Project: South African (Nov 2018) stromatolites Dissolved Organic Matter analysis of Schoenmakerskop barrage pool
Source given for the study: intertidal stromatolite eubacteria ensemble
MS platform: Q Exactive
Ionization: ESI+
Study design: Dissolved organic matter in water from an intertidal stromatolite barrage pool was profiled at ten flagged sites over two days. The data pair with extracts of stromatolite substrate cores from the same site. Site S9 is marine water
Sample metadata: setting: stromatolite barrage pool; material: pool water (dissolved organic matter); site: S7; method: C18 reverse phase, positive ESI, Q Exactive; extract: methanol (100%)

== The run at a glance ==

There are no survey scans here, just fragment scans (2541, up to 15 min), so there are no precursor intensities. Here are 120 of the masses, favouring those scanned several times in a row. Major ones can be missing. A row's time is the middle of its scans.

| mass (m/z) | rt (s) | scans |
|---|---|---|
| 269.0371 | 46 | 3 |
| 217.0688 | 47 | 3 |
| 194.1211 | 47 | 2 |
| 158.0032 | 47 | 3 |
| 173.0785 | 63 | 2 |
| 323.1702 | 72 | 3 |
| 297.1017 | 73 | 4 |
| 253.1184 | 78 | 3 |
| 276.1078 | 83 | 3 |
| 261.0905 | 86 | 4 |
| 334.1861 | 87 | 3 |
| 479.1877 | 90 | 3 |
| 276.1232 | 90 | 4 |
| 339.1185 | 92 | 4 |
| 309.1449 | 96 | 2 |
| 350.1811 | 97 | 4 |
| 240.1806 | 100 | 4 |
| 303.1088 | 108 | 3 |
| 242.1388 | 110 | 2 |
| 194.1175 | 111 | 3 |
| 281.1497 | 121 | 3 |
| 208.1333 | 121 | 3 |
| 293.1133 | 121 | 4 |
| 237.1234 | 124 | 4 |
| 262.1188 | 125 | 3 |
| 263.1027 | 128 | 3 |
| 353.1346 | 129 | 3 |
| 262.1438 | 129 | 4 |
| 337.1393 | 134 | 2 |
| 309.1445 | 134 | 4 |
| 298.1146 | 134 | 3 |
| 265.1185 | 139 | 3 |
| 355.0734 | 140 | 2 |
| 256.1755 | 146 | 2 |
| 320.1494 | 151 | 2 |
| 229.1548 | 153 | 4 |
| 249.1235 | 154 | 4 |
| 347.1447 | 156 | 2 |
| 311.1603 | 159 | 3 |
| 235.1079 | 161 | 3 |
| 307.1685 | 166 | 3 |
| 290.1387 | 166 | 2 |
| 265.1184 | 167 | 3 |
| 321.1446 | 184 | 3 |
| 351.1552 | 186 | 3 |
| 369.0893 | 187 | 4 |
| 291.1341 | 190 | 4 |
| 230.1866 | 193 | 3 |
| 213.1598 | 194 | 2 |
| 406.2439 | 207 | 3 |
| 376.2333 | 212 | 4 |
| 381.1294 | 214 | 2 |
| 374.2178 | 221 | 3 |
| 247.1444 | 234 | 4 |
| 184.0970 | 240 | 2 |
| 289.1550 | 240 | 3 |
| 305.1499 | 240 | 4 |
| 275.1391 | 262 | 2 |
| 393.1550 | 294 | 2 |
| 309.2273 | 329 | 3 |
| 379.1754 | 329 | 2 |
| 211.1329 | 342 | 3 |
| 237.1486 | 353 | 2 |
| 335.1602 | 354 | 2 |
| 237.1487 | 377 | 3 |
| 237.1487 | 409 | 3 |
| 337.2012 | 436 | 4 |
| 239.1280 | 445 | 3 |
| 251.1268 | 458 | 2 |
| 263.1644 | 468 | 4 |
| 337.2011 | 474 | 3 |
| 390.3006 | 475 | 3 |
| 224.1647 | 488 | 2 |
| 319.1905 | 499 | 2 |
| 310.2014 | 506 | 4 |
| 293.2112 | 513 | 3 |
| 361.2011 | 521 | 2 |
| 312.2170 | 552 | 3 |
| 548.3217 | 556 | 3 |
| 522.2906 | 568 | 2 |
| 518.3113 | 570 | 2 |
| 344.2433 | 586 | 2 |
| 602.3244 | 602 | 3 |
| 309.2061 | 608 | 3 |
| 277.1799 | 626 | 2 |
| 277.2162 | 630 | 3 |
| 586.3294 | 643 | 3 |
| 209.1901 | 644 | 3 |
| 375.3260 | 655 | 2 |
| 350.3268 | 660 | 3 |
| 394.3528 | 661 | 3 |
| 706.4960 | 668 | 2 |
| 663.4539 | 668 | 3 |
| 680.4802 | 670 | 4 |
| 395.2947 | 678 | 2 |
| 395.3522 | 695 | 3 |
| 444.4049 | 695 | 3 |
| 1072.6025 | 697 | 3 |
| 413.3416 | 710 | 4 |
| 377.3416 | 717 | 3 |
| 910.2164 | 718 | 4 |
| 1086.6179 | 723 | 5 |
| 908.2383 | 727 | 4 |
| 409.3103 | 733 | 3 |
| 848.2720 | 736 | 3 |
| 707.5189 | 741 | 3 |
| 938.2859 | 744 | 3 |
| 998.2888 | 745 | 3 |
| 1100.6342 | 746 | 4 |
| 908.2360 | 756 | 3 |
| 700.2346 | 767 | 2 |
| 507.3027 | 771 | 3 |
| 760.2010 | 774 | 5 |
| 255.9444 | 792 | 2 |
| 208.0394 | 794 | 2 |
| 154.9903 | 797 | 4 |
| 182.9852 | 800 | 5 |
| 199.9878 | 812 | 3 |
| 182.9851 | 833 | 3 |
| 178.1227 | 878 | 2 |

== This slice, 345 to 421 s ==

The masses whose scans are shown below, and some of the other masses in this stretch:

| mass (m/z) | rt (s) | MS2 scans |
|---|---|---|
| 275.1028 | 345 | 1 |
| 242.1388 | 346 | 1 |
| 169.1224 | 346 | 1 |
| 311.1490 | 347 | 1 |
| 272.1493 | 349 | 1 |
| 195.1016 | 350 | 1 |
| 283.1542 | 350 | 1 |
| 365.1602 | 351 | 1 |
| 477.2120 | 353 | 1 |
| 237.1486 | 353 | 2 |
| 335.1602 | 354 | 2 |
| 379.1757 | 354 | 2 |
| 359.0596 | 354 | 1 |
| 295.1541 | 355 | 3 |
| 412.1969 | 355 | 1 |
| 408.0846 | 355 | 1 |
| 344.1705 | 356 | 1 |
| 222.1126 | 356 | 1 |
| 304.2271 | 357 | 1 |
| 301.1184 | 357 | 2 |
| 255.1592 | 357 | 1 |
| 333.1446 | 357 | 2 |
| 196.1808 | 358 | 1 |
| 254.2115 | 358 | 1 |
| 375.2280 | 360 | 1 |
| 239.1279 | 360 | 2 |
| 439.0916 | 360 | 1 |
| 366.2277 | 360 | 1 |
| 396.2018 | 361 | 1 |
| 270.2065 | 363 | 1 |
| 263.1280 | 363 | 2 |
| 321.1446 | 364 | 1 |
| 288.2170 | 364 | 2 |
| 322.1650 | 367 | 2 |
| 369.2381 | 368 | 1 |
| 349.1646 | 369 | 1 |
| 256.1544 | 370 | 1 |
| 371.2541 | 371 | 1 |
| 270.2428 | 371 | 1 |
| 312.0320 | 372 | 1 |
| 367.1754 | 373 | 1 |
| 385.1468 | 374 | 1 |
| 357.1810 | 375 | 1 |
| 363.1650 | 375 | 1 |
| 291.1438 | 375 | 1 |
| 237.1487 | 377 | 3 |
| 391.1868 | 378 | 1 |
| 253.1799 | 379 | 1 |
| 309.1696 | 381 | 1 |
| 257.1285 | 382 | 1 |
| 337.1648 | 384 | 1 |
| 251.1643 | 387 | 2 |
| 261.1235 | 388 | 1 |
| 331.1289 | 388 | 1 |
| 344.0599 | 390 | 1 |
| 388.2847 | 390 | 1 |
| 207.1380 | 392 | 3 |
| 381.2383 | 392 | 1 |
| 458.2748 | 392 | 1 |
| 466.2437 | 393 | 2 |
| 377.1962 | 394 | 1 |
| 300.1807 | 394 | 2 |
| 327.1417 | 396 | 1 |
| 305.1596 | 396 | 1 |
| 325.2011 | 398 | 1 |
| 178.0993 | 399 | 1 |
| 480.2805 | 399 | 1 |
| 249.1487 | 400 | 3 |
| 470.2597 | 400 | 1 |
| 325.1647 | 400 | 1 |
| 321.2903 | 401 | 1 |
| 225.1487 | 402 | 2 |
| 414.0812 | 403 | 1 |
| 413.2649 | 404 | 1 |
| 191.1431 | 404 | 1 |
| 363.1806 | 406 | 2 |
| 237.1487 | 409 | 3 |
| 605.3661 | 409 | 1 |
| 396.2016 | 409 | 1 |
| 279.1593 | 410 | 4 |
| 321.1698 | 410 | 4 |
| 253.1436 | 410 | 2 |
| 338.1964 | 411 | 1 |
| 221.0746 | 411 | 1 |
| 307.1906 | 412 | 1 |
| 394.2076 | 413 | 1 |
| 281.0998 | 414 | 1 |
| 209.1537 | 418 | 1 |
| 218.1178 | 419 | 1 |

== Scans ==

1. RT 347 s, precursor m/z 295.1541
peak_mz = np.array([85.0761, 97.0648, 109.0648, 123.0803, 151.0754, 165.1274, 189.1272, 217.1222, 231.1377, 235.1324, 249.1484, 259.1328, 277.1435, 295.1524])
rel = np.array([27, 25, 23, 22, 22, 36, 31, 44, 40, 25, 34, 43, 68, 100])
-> C16H23O5+; most likely C16H22O5 as [M+H]+. No structure assigned.
Assigned peaks:
m/z 97.0648 C6H9O+
m/z 109.0648 C7H9O+
m/z 151.0754 C9H11O2+
m/z 165.1274 C11H17O+
m/z 189.1272 C13H17O+
m/z 217.1222 C14H17O2+
m/z 231.1377 C15H19O2+
m/z 235.1324 C14H19O3+
m/z 249.1484 C15H21O3+
m/z 259.1328 C16H19O3+
m/z 277.1435 C16H21O4+
m/z 295.1524 C16H23O5+ (precursor)

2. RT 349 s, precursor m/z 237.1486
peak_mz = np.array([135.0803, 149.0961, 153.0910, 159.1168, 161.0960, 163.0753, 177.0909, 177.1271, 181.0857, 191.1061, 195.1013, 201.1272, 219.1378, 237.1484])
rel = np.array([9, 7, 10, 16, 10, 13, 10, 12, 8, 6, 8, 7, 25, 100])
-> Ion formula C14H21O3+; adduct and structure open.
Assigned peaks:
m/z 149.0961 C10H13O+
m/z 153.0910 C9H13O2+
m/z 159.1168 C12H15+
m/z 161.0960 C11H13O+
m/z 163.0753 C10H11O2+
m/z 177.0909 C11H13O2+
m/z 177.1271 C12H17O+
m/z 181.0857 C10H13O3+
m/z 191.1061 C12H15O2+
m/z 195.1013 C11H15O3+
m/z 201.1272 C14H17O+
m/z 219.1378 C14H19O2+
m/z 237.1484 C14H21O3+ (precursor)

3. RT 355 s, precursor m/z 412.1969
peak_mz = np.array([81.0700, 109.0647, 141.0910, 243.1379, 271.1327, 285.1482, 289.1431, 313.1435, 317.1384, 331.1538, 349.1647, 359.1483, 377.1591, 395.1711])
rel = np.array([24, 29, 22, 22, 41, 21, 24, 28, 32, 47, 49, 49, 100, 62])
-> C20H30NO8+; most likely C20H26O8 as [M+NH4]+. No structure assigned.
Assigned peaks:
m/z 81.0700 C6H9+
m/z 109.0647 C7H9O+
m/z 141.0910 C8H13O2+
m/z 243.1379 C16H19O2+
m/z 271.1327 C17H19O3+
m/z 285.1482 C18H21O3+
m/z 289.1431 C17H21O4+
m/z 313.1435 C19H21O4+
m/z 317.1384 C18H21O5+
m/z 331.1538 C19H23O5+
m/z 349.1647 C19H25O6+
m/z 359.1483 C20H23O6+
m/z 377.1591 C20H25O7+
m/z 395.1711 C20H27O8+

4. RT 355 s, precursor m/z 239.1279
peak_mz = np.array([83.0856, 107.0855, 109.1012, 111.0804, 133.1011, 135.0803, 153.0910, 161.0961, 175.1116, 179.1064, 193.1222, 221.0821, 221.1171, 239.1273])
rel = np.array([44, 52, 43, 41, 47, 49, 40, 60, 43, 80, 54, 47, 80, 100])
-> C13H19O4+; most likely C13H18O4 as [M+H]+. No structure assigned.
Assigned peaks:
m/z 83.0856 C6H11+
m/z 107.0855 C8H11+
m/z 109.1012 C8H13+
m/z 111.0804 C7H11O+
m/z 153.0910 C9H13O2+
m/z 161.0961 C11H13O+
m/z 175.1116 C12H15O+
m/z 179.1064 C11H15O2+
m/z 193.1222 C12H17O2+
m/z 221.1171 C13H17O3+
m/z 239.1273 C13H19O4+ (precursor)

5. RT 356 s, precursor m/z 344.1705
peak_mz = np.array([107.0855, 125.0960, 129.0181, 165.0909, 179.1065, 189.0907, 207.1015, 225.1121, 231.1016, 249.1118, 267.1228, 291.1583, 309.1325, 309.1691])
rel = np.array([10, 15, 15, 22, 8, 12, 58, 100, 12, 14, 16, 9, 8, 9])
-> C16H26NO7+; most likely C16H22O7 as [M+NH4]+. No structure assigned.
Assigned peaks:
m/z 107.0855 C8H11+
m/z 125.0960 C8H13O+
m/z 129.0181 C5H5O4+
m/z 165.0909 C10H13O2+
m/z 179.1065 C11H15O2+
m/z 189.0907 C12H13O2+
m/z 207.1015 C12H15O3+
m/z 225.1121 C12H17O4+
m/z 231.1016 C14H15O3+
m/z 249.1118 C14H17O4+
m/z 267.1228 C14H19O5+
m/z 309.1325 C16H21O6+

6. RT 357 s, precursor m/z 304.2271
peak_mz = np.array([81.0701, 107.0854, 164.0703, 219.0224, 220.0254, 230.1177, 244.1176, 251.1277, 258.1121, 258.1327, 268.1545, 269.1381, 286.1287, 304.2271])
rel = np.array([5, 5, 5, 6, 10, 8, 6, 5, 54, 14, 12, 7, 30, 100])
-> Ion formula probably C19H30NO2+.

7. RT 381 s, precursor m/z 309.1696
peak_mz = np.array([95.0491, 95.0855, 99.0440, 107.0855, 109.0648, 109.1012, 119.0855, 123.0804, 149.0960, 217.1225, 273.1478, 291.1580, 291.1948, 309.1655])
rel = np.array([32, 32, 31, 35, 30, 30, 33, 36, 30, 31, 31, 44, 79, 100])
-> Ion formula C17H25O5+; adduct and structure open.
Assigned peaks:
m/z 95.0491 C6H7O+
m/z 95.0855 C7H11+
m/z 99.0440 C5H7O2+
m/z 107.0855 C8H11+
m/z 109.0648 C7H9O+
m/z 109.1012 C8H13+
m/z 119.0855 C9H11+
m/z 149.0960 C10H13O+
m/z 217.1225 C14H17O2+
m/z 273.1478 C17H21O3+

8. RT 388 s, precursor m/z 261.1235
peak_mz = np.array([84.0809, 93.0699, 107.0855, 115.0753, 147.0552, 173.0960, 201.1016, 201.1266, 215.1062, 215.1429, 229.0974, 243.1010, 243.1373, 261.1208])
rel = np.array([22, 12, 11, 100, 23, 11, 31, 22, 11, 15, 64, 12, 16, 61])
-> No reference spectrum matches. Formula: undetermined. Neutral losses: CH4O to 229.0974, C2H4O2 to 201.1016. Fragments with one fitting formula: 115.0753 C6H11O2+, 107.0855 C8H11+, 93.0699 C7H9+, 84.0809 C5H10N+.

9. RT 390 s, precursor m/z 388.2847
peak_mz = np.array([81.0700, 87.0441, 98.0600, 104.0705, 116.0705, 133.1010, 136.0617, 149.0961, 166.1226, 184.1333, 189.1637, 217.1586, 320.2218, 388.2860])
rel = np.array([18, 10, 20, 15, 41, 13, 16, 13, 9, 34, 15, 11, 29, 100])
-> Ion formula probably C24H38NO3+.
Assigned peaks:
m/z 81.0700 C6H9+
m/z 87.0441 C4H7O2+
m/z 98.0600 C5H8NO+
m/z 104.0705 C4H10NO2+
m/z 116.0705 C5H10NO2+
m/z 149.0961 C10H13O+
m/z 166.1226 C10H16NO+
m/z 184.1333 C10H18NO2+
m/z 189.1637 C14H21+
m/z 217.1586 C15H21O+
m/z 320.2218 C19H30NO3+
m/z 388.2860 C24H38NO3+ (precursor)

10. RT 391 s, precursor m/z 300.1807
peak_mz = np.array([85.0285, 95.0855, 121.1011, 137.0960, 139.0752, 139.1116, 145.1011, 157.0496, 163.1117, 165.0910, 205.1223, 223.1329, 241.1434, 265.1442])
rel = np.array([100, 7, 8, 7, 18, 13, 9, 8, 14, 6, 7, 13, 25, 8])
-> acylcarnitine; CAR 8:2;O; C15H25NO5; [M+H]+. Only the carbons, unsaturation and extra oxygens of the chain are known.
Assigned peaks:
m/z 85.0285 C4H5O2+
m/z 95.0855 C7H11+
m/z 137.0960 C9H13O+
m/z 139.0752 C8H11O2+
m/z 139.1116 C9H15O+
m/z 157.0496 C7H9O4+
m/z 163.1117 C11H15O+
m/z 165.0910 C10H13O2+
m/z 205.1223 C13H17O2+
m/z 223.1329 C13H19O3+
m/z 241.1434 C13H21O4+
m/z 265.1442 C15H21O4+

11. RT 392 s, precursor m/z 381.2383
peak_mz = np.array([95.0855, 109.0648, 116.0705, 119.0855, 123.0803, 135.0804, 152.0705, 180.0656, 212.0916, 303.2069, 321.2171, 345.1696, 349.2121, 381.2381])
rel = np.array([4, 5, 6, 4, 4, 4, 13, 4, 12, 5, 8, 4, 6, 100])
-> Ion formula probably C20H33N2O5+.
Assigned peaks:
m/z 95.0855 C7H11+
m/z 109.0648 C7H9O+
m/z 116.0705 C5H10NO2+
m/z 119.0855 C9H11+
m/z 152.0705 C8H10NO2+
m/z 180.0656 C9H10NO3+
m/z 212.0916 C10H14NO4+
m/z 303.2069 C18H27N2O2+
m/z 321.2171 C18H29N2O3+
m/z 349.2121 C19H29N2O4+
m/z 381.2381 C20H33N2O5+ (precursor)

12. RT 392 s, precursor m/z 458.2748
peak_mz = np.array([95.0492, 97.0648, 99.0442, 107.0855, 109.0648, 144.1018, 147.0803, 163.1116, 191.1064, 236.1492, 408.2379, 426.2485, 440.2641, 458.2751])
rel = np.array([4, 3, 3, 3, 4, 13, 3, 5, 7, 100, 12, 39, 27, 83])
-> Ion formula C23H40NO8+; adduct and structure open.
Assigned peaks:
m/z 109.0648 C7H9O+
m/z 144.1018 C7H14NO2+
m/z 163.1116 C11H15O+
m/z 191.1064 C12H15O2+
m/z 236.1492 C10H22NO5+
m/z 408.2379 C22H34NO6+
m/z 426.2485 C22H36NO7+
m/z 440.2641 C23H38NO7+
m/z 458.2751 C23H40NO8+ (precursor)

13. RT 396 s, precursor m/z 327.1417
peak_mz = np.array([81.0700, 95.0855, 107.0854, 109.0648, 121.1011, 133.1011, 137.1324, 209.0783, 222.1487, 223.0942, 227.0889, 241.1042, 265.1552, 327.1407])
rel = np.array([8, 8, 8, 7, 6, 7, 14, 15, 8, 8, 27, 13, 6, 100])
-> C14H24NaO7+; most likely C14H24O7 as [M+Na]+. No structure assigned.
Assigned peaks:
m/z 81.0700 C6H9+
m/z 95.0855 C7H11+
m/z 107.0854 C8H11+
m/z 109.0648 C7H9O+
m/z 137.1324 C10H17+
m/z 209.0783 C9H14NaO4+
m/z 223.0942 C10H16NaO4+
m/z 227.0889 C9H16NaO5+
m/z 241.1042 C10H18NaO5+
m/z 327.1407 C14H24NaO7+ (precursor)

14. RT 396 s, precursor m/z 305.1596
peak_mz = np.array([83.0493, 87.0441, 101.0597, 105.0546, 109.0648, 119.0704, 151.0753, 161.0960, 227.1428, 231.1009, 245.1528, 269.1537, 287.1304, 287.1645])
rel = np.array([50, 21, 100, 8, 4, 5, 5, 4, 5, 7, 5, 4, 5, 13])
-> Comes out with scan 13, and together they fit one molecule, C14H24O7, as [M+Na]+ there and [M+H]+ here. That would make the ion C14H25O7+.
Assigned peaks:
m/z 83.0493 C5H7O+
m/z 87.0441 C4H7O2+
m/z 101.0597 C5H9O2+
m/z 105.0546 C4H9O3+
m/z 109.0648 C7H9O+
m/z 119.0704 C5H11O3+
m/z 151.0753 C9H11O2+
m/z 161.0960 C11H13O+

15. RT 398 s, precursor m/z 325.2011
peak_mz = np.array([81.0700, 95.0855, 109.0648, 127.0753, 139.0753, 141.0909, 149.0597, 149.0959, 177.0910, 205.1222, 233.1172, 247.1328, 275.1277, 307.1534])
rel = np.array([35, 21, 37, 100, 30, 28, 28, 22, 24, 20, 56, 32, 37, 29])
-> C18H29O5+; most likely C18H28O5 as [M+H]+. No structure assigned.
Assigned peaks:
m/z 81.0700 C6H9+
m/z 95.0855 C7H11+
m/z 109.0648 C7H9O+
m/z 127.0753 C7H11O2+
m/z 139.0753 C8H11O2+
m/z 141.0909 C8H13O2+
m/z 149.0597 C9H9O2+
m/z 149.0959 C10H13O+
m/z 177.0910 C11H13O2+
m/z 205.1222 C13H17O2+
m/z 247.1328 C15H19O3+

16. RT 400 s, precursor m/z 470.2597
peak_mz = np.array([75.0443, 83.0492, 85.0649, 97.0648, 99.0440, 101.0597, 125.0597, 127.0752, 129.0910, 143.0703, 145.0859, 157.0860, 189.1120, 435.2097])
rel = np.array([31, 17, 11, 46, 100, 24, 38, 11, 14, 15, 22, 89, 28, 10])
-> C20H40NO11+; most likely C20H36O11 as [M+NH4]+. No structure assigned.
Assigned peaks:
m/z 75.0443 C3H7O2+
m/z 83.0492 C5H7O+
m/z 85.0649 C5H9O+
m/z 97.0648 C6H9O+
m/z 99.0440 C5H7O2+
m/z 101.0597 C5H9O2+
m/z 125.0597 C7H9O2+
m/z 127.0752 C7H11O2+
m/z 129.0910 C7H13O2+
m/z 143.0703 C7H11O3+
m/z 157.0860 C8H13O3+
m/z 189.1120 C9H17O4+
Possible structures for C20H36O11 [M+NH4]+ (probability):
COC1OC(C)C(OC)C(C)(OC2OC(CO)C(OC)C(OC)C2OC(C)=O)C1OC (10%)
other (90%)

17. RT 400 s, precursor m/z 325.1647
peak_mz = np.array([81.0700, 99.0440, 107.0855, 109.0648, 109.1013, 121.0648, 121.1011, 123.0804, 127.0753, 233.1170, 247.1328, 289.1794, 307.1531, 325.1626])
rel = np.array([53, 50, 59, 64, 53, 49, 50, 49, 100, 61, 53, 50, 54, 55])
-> C17H25O6+; most likely C17H24O6 as [M+H]+. No structure assigned.
Assigned peaks:
m/z 81.0700 C6H9+
m/z 99.0440 C5H7O2+
m/z 107.0855 C8H11+
m/z 109.0648 C7H9O+
m/z 109.1013 C8H13+
m/z 121.0648 C8H9O+
m/z 127.0753 C7H11O2+
m/z 233.1170 C14H17O3+
m/z 247.1328 C15H19O3+
m/z 307.1531 C17H23O5+
m/z 325.1626 C17H25O6+ (precursor)

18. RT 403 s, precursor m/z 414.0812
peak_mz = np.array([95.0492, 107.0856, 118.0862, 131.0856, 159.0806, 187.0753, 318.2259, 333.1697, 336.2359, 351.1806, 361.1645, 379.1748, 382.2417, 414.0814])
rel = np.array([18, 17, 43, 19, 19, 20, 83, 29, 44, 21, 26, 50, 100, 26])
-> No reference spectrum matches. Formula: undetermined. Fragments with one fitting formula: 131.0856 C10H11+, 118.0862 C5H12NO2+, 107.0856 C8H11+, 95.0492 C6H7O+.

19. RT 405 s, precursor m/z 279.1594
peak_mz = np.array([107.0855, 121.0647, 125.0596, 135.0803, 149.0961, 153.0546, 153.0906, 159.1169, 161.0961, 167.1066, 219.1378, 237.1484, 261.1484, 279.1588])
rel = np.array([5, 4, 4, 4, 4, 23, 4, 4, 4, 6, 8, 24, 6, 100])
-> Ion formula C16H23O4+; adduct and structure open.
Assigned peaks:
m/z 107.0855 C8H11+
m/z 121.0647 C8H9O+
m/z 125.0596 C7H9O2+
m/z 149.0961 C10H13O+
m/z 153.0546 C8H9O3+
m/z 153.0906 C9H13O2+
m/z 159.1169 C12H15+
m/z 161.0961 C11H13O+
m/z 167.1066 C10H15O2+
m/z 219.1378 C14H19O2+
m/z 237.1484 C14H21O3+
m/z 261.1484 C16H21O3+
m/z 279.1588 C16H23O4+ (precursor)

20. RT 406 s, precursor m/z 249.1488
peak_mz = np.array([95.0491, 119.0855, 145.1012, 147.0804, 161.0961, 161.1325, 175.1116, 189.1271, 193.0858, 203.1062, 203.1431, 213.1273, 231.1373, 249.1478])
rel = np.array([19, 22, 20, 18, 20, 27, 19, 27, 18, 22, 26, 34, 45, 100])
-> Ion formula C15H21O3+; adduct and structure open. Likely class: Prenol lipids.
Assigned peaks:
m/z 95.0491 C6H7O+
m/z 119.0855 C9H11+
m/z 147.0804 C10H11O+
m/z 161.0961 C11H13O+
m/z 161.1325 C12H17+
m/z 175.1116 C12H15O+
m/z 189.1271 C13H17O+
m/z 193.0858 C11H13O3+
m/z 203.1062 C13H15O2+
m/z 203.1431 C14H19O+
m/z 213.1273 C15H17O+
m/z 231.1373 C15H19O2+
m/z 249.1478 C15H21O3+ (precursor)

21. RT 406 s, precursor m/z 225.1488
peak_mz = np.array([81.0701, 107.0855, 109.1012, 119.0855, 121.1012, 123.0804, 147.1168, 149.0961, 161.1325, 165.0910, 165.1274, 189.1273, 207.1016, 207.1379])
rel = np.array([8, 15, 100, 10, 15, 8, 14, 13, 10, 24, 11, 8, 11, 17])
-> Ion formula C13H21O3+; adduct and structure open.
Assigned peaks:
m/z 81.0701 C6H9+
m/z 107.0855 C8H11+
m/z 109.1012 C8H13+
m/z 119.0855 C9H11+
m/z 147.1168 C11H15+
m/z 149.0961 C10H13O+
m/z 161.1325 C12H17+
m/z 165.0910 C10H13O2+
m/z 165.1274 C11H17O+
m/z 189.1273 C13H17O+
m/z 207.1379 C13H19O2+

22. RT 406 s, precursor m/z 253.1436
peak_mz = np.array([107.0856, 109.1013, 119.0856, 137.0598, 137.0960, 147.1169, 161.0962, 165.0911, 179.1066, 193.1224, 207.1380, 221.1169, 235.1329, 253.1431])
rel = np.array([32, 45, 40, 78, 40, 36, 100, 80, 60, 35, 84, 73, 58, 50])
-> C14H21O4+; most likely C14H20O4 as [M+H]+. No structure assigned.
Assigned peaks:
m/z 107.0856 C8H11+
m/z 109.1013 C8H13+
m/z 119.0856 C9H11+
m/z 137.0598 C8H9O2+
m/z 137.0960 C9H13O+
m/z 147.1169 C11H15+
m/z 161.0962 C11H13O+
m/z 165.0911 C10H13O2+
m/z 179.1066 C11H15O2+
m/z 193.1224 C12H17O2+
m/z 207.1380 C13H19O2+
m/z 221.1169 C13H17O3+
m/z 235.1329 C14H19O3+
m/z 253.1431 C14H21O4+ (precursor)

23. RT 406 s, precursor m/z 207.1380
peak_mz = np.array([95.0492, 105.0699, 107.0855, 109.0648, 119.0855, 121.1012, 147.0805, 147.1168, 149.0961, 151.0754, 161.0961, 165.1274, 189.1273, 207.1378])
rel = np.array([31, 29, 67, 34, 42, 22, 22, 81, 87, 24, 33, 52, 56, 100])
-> Ion formula C13H19O2+; adduct and structure open.
Assigned peaks:
m/z 95.0492 C6H7O+
m/z 105.0699 C8H9+
m/z 107.0855 C8H11+
m/z 109.0648 C7H9O+
m/z 119.0855 C9H11+
m/z 147.0805 C10H11O+
m/z 147.1168 C11H15+
m/z 149.0961 C10H13O+
m/z 151.0754 C9H11O2+
m/z 161.0961 C11H13O+
m/z 165.1274 C11H17O+
m/z 189.1273 C13H17O+
m/z 207.1378 C13H19O2+ (precursor)

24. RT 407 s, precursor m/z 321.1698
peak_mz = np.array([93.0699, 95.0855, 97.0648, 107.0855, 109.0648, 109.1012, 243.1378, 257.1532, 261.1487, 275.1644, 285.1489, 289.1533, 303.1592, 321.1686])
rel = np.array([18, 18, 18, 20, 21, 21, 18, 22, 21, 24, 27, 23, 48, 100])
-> Ion formula C18H25O5+; adduct and structure open.
Assigned peaks:
m/z 93.0699 C7H9+
m/z 95.0855 C7H11+
m/z 97.0648 C6H9O+
m/z 107.0855 C8H11+
m/z 109.0648 C7H9O+
m/z 109.1012 C8H13+
m/z 243.1378 C16H19O2+
m/z 257.1532 C17H21O2+
m/z 261.1487 C16H21O3+
m/z 275.1644 C17H23O3+
m/z 285.1489 C18H21O3+
m/z 303.1592 C18H23O4+
m/z 321.1686 C18H25O5+ (precursor)

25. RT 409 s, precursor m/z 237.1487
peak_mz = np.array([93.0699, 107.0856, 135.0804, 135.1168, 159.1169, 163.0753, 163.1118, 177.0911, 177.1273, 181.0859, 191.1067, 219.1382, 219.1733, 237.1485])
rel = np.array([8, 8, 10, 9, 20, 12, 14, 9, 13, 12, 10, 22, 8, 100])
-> C14H21O3+; most likely C14H20O3 as [M+H]+. No structure assigned.
Assigned peaks:
m/z 93.0699 C7H9+
m/z 107.0856 C8H11+
m/z 135.1168 C10H15+
m/z 159.1169 C12H15+
m/z 163.0753 C10H11O2+
m/z 163.1118 C11H15O+
m/z 177.0911 C11H13O2+
m/z 177.1273 C12H17O+
m/z 181.0859 C10H13O3+
m/z 191.1067 C12H15O2+
m/z 219.1382 C14H19O2+
m/z 237.1485 C14H21O3+ (precursor)

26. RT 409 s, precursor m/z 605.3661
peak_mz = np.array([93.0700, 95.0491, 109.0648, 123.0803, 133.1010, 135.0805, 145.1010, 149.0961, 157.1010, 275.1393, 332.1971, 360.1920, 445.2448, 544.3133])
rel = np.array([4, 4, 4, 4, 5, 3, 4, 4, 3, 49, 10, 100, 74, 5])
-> Ion formula probably C30H49N6O7+.
Assigned peaks:
m/z 275.1393 C15H19N2O3+
m/z 332.1971 C18H26N3O3+
m/z 360.1920 C19H26N3O4+
m/z 445.2448 C23H33N4O5+
m/z 544.3133 C28H42N5O6+

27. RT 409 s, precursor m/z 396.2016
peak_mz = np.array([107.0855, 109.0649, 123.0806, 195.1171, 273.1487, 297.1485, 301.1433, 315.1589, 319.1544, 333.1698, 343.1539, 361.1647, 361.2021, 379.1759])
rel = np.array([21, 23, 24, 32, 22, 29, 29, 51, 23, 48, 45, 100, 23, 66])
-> C20H30NO7+; most likely C20H26O7 as [M+NH4]+. No structure assigned.
Assigned peaks:
m/z 107.0855 C8H11+
m/z 109.0649 C7H9O+
m/z 195.1171 C15H15+
m/z 273.1487 C17H21O3+
m/z 297.1485 C19H21O3+
m/z 301.1433 C18H21O4+
m/z 315.1589 C19H23O4+
m/z 319.1544 C18H23O5+
m/z 333.1698 C19H25O5+
m/z 343.1539 C20H23O5+
m/z 361.1647 C20H25O6+
m/z 379.1759 C20H27O7+

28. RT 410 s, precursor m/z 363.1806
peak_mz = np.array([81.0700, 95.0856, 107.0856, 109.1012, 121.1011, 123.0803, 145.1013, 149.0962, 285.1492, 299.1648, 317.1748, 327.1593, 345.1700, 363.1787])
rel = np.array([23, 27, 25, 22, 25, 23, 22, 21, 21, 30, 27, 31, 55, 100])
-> C20H27O6+; most likely C20H26O6 as [M+H]+. No structure assigned.
Assigned peaks:
m/z 81.0700 C6H9+
m/z 95.0856 C7H11+
m/z 107.0856 C8H11+
m/z 109.1012 C8H13+
m/z 149.0962 C10H13O+
m/z 285.1492 C18H21O3+
m/z 299.1648 C19H23O3+
m/z 317.1748 C19H25O4+
m/z 327.1593 C20H23O4+
m/z 345.1700 C20H25O5+
m/z 363.1787 C20H27O6+ (precursor)
Possible structures for C20H26O6 [M+H]+ (probability):
Nodosin, C=C1C(=O)C23CC1CC(O)C2C12COC(O)C1C(C)(C)CCC2OC3=O (15%)
other (85%)

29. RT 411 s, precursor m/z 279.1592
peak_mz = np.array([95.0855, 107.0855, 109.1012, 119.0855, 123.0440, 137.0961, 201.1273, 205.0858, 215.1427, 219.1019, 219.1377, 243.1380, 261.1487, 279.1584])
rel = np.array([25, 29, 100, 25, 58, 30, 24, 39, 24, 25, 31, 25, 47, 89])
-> Ion formula C16H23O4+; adduct and structure open.
Assigned peaks:
m/z 95.0855 C7H11+
m/z 107.0855 C8H11+
m/z 109.1012 C8H13+
m/z 119.0855 C9H11+
m/z 123.0440 C7H7O2+
m/z 137.0961 C9H13O+
m/z 201.1273 C14H17O+
m/z 205.0858 C12H13O3+
m/z 215.1427 C15H19O+
m/z 219.1019 C13H15O3+
m/z 219.1377 C14H19O2+
m/z 243.1380 C16H19O2+
m/z 261.1487 C16H21O3+
m/z 279.1584 C16H23O4+ (precursor)

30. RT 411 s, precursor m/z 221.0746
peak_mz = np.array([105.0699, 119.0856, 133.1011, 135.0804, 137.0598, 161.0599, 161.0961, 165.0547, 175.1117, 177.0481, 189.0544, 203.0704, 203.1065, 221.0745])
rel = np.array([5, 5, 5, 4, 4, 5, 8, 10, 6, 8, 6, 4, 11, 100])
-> Ion formula probably C11H13N2OS+. The call may need more than this one scan.

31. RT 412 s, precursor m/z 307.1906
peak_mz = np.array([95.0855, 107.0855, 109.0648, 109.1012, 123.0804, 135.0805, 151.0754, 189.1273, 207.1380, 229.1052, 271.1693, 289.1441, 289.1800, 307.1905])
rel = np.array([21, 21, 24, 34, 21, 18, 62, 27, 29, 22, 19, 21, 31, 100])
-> Ion formula C18H27O4+; adduct and structure open.
Assigned peaks:
m/z 95.0855 C7H11+
m/z 107.0855 C8H11+
m/z 109.0648 C7H9O+
m/z 109.1012 C8H13+
m/z 151.0754 C9H11O2+
m/z 189.1273 C13H17O+
m/z 207.1380 C13H19O2+
m/z 271.1693 C18H23O2+
m/z 289.1800 C18H25O3+
m/z 307.1905 C18H27O4+ (precursor)

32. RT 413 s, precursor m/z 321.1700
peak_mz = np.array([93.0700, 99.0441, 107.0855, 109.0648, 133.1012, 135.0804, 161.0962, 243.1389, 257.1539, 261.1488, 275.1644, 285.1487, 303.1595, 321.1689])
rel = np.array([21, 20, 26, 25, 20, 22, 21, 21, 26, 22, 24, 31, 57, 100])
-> Ion formula C18H25O5+; adduct and structure open.
Assigned peaks:
m/z 93.0700 C7H9+
m/z 99.0441 C5H7O2+
m/z 107.0855 C8H11+
m/z 109.0648 C7H9O+
m/z 161.0962 C11H13O+
m/z 243.1389 C16H19O2+
m/z 257.1539 C17H21O2+
m/z 261.1488 C16H21O3+
m/z 275.1644 C17H23O3+
m/z 285.1487 C18H21O3+
m/z 303.1595 C18H23O4+
m/z 321.1689 C18H25O5+ (precursor)

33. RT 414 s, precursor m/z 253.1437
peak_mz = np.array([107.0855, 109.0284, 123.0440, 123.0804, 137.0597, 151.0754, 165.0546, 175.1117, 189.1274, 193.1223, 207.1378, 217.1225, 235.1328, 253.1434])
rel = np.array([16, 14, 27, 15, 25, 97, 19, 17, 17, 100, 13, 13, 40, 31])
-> C14H21O4+; most likely C14H20O4 as [M+H]+. No structure assigned.
Assigned peaks:
m/z 107.0855 C8H11+
m/z 109.0284 C6H5O2+
m/z 123.0440 C7H7O2+
m/z 137.0597 C8H9O2+
m/z 151.0754 C9H11O2+
m/z 165.0546 C9H9O3+
m/z 175.1117 C12H15O+
m/z 189.1274 C13H17O+
m/z 193.1223 C12H17O2+
m/z 207.1378 C13H19O2+
m/z 217.1225 C14H17O2+
m/z 235.1328 C14H19O3+
m/z 253.1434 C14H21O4+ (precursor)

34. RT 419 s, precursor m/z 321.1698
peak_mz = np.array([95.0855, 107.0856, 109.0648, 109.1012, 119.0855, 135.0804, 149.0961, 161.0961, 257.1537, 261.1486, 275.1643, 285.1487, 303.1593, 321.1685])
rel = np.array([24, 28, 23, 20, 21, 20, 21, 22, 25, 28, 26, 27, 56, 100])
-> Ion formula C18H25O5+; adduct and structure open.
Assigned peaks:
m/z 95.0855 C7H11+
m/z 107.0856 C8H11+
m/z 109.0648 C7H9O+
m/z 109.1012 C8H13+
m/z 119.0855 C9H11+
m/z 149.0961 C10H13O+
m/z 161.0961 C11H13O+
m/z 257.1537 C17H21O2+
m/z 261.1486 C16H21O3+
m/z 275.1643 C17H23O3+
m/z 285.1487 C18H21O3+
m/z 303.1593 C18H23O4+
m/z 321.1685 C18H25O5+ (precursor)

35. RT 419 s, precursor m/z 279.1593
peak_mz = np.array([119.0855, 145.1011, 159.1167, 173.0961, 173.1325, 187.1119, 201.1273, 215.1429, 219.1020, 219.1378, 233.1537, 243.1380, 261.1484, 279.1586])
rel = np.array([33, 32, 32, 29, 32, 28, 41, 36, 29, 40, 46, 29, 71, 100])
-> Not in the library, but it fragments like Damsin (C=C1C(=O)OC2C1CCC(C)C1CCC(=O)C12C) offset by +30.0106 = +CH2O. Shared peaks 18, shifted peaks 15. Formula C16H22O4, [M+H]+. The formula is firmer than the structure.
Assigned peaks:
m/z 119.0855 C9H11+
m/z 159.1167 C12H15+
m/z 173.0961 C12H13O+
m/z 187.1119 C13H15O+
m/z 201.1273 C14H17O+
m/z 215.1429 C15H19O+
m/z 219.1020 C13H15O3+
m/z 219.1378 C14H19O2+
m/z 233.1537 C15H21O2+
m/z 243.1380 C16H19O2+
m/z 261.1484 C16H21O3+
m/z 279.1586 C16H23O4+ (precursor)

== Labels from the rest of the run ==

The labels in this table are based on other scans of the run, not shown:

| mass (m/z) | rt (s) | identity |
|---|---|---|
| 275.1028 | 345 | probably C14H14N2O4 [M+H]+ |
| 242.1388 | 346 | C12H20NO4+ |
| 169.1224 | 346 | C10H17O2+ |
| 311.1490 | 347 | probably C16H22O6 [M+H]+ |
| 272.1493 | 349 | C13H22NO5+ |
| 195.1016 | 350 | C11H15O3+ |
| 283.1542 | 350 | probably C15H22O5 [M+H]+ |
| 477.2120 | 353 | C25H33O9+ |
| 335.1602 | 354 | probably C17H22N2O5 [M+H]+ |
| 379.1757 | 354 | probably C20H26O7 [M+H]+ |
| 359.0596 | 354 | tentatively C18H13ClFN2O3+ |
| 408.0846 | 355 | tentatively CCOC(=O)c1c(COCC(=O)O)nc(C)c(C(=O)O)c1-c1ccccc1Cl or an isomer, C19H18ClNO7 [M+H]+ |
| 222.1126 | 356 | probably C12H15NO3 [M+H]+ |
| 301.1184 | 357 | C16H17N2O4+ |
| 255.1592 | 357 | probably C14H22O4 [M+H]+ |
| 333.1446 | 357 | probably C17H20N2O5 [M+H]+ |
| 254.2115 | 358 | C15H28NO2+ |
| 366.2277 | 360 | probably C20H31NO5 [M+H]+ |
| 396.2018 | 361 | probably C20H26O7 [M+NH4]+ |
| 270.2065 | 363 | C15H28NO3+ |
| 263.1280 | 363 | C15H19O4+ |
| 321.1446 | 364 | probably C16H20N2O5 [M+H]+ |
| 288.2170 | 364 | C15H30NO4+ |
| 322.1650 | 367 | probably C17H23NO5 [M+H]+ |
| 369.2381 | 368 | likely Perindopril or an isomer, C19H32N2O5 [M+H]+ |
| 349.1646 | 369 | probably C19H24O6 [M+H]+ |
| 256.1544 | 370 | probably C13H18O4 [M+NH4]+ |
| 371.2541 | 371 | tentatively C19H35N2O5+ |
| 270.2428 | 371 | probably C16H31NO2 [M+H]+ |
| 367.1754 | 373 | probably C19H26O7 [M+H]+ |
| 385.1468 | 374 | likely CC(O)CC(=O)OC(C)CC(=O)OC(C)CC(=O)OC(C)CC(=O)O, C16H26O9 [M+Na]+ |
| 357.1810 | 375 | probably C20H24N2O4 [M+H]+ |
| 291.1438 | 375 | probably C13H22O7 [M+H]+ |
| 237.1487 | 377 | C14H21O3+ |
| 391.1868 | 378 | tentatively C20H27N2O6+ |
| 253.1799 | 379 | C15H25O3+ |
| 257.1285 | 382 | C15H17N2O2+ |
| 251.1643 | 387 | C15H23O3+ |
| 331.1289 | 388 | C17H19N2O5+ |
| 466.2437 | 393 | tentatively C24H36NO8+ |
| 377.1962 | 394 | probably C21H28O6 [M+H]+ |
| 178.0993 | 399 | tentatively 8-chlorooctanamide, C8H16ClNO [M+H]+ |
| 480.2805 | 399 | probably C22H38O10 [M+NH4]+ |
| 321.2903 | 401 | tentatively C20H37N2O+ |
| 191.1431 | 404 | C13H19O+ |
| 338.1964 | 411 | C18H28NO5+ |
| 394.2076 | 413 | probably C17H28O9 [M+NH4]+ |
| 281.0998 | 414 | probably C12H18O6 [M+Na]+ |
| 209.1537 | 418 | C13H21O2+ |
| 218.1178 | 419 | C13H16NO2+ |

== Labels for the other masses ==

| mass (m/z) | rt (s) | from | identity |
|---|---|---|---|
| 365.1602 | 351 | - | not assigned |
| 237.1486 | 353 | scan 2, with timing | probably [M+H-H2O]+ of the molecule that gives 255.1592 (C14H22O4) |
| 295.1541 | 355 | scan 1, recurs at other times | probably C16H22O5 [M+H]+ (perhaps background, or a peak's tail) |
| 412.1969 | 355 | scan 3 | probably C20H26O8 [M+NH4]+ |
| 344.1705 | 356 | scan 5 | probably C16H22O7 [M+NH4]+ |
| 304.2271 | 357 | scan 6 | tentatively C19H30NO2+ |
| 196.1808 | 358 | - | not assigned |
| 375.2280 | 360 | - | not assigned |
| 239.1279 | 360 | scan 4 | probably C13H18O4 [M+H]+ |
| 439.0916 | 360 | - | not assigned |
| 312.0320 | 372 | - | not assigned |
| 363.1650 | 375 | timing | probably [M+H]+ of the molecule that gives 385.1468 (C16H26O9) |
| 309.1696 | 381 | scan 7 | C17H25O5+ |
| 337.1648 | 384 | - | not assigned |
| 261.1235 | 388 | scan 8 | not assigned |
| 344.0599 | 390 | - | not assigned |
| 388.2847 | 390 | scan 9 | tentatively C24H38NO3+ |
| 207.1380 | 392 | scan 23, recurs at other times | C13H19O2+ (perhaps background, or a peak's tail) |
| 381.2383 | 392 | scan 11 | tentatively C20H33N2O5+ |
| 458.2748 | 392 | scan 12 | C23H40NO8+ |
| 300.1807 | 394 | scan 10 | CAR 8:2;O, C15H25NO5 [M+H]+ |
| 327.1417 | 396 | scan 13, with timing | probably [M+Na]+ of the molecule that gives 305.1596 (C14H24O7) |
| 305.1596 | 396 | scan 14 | probably C14H24O7 [M+H]+ |
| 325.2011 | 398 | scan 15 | probably C18H28O5 [M+H]+ |
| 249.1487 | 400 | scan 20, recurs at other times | C15H21O3+ (perhaps background, or a peak's tail) |
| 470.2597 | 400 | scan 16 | probably C20H36O11 [M+NH4]+ |
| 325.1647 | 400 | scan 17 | probably C17H24O6 [M+H]+ |
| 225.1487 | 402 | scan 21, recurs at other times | C13H21O3+ (perhaps background, or a peak's tail) |
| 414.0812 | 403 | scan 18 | not assigned |
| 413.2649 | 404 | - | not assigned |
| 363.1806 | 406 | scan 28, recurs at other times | probably C20H26O6 [M+H]+ (perhaps background, or a peak's tail) |
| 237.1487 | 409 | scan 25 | probably C14H20O3 [M+H]+ |
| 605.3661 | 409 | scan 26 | tentatively C30H49N6O7+ |
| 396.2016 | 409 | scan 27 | probably C20H26O7 [M+NH4]+ |
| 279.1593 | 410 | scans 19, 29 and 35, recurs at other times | probably C16H22O4 [M+H]+ (perhaps background, or a peak's tail) |
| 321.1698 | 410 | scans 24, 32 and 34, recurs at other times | C18H25O5+ (perhaps background, or a peak's tail) |
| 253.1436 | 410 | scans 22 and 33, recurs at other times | probably C14H20O4 [M+H]+ (perhaps background, or a peak's tail) |
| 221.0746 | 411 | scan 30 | tentatively C11H13N2OS+ |
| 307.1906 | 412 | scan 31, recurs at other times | C18H27O4+ (perhaps background, or a peak's tail) |

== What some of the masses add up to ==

- At 357 s, 2 masses probably come from one molecule, C14H22O4: 255.1592 [M+H]+ and 237.1486 [M+H-H2O]+.
- At 374 s, 2 masses probably come from one molecule, likely CC(O)CC(=O)OC(C)CC(=O)OC(C)CC(=O)OC(C)CC(=O)O (C16H26O9): 385.1468 [M+Na]+ and 363.1650 [M+H]+.
- At 396 s, 2 masses probably come from one molecule, C14H24O7: 305.1596 [M+H]+ and 327.1417 [M+Na]+.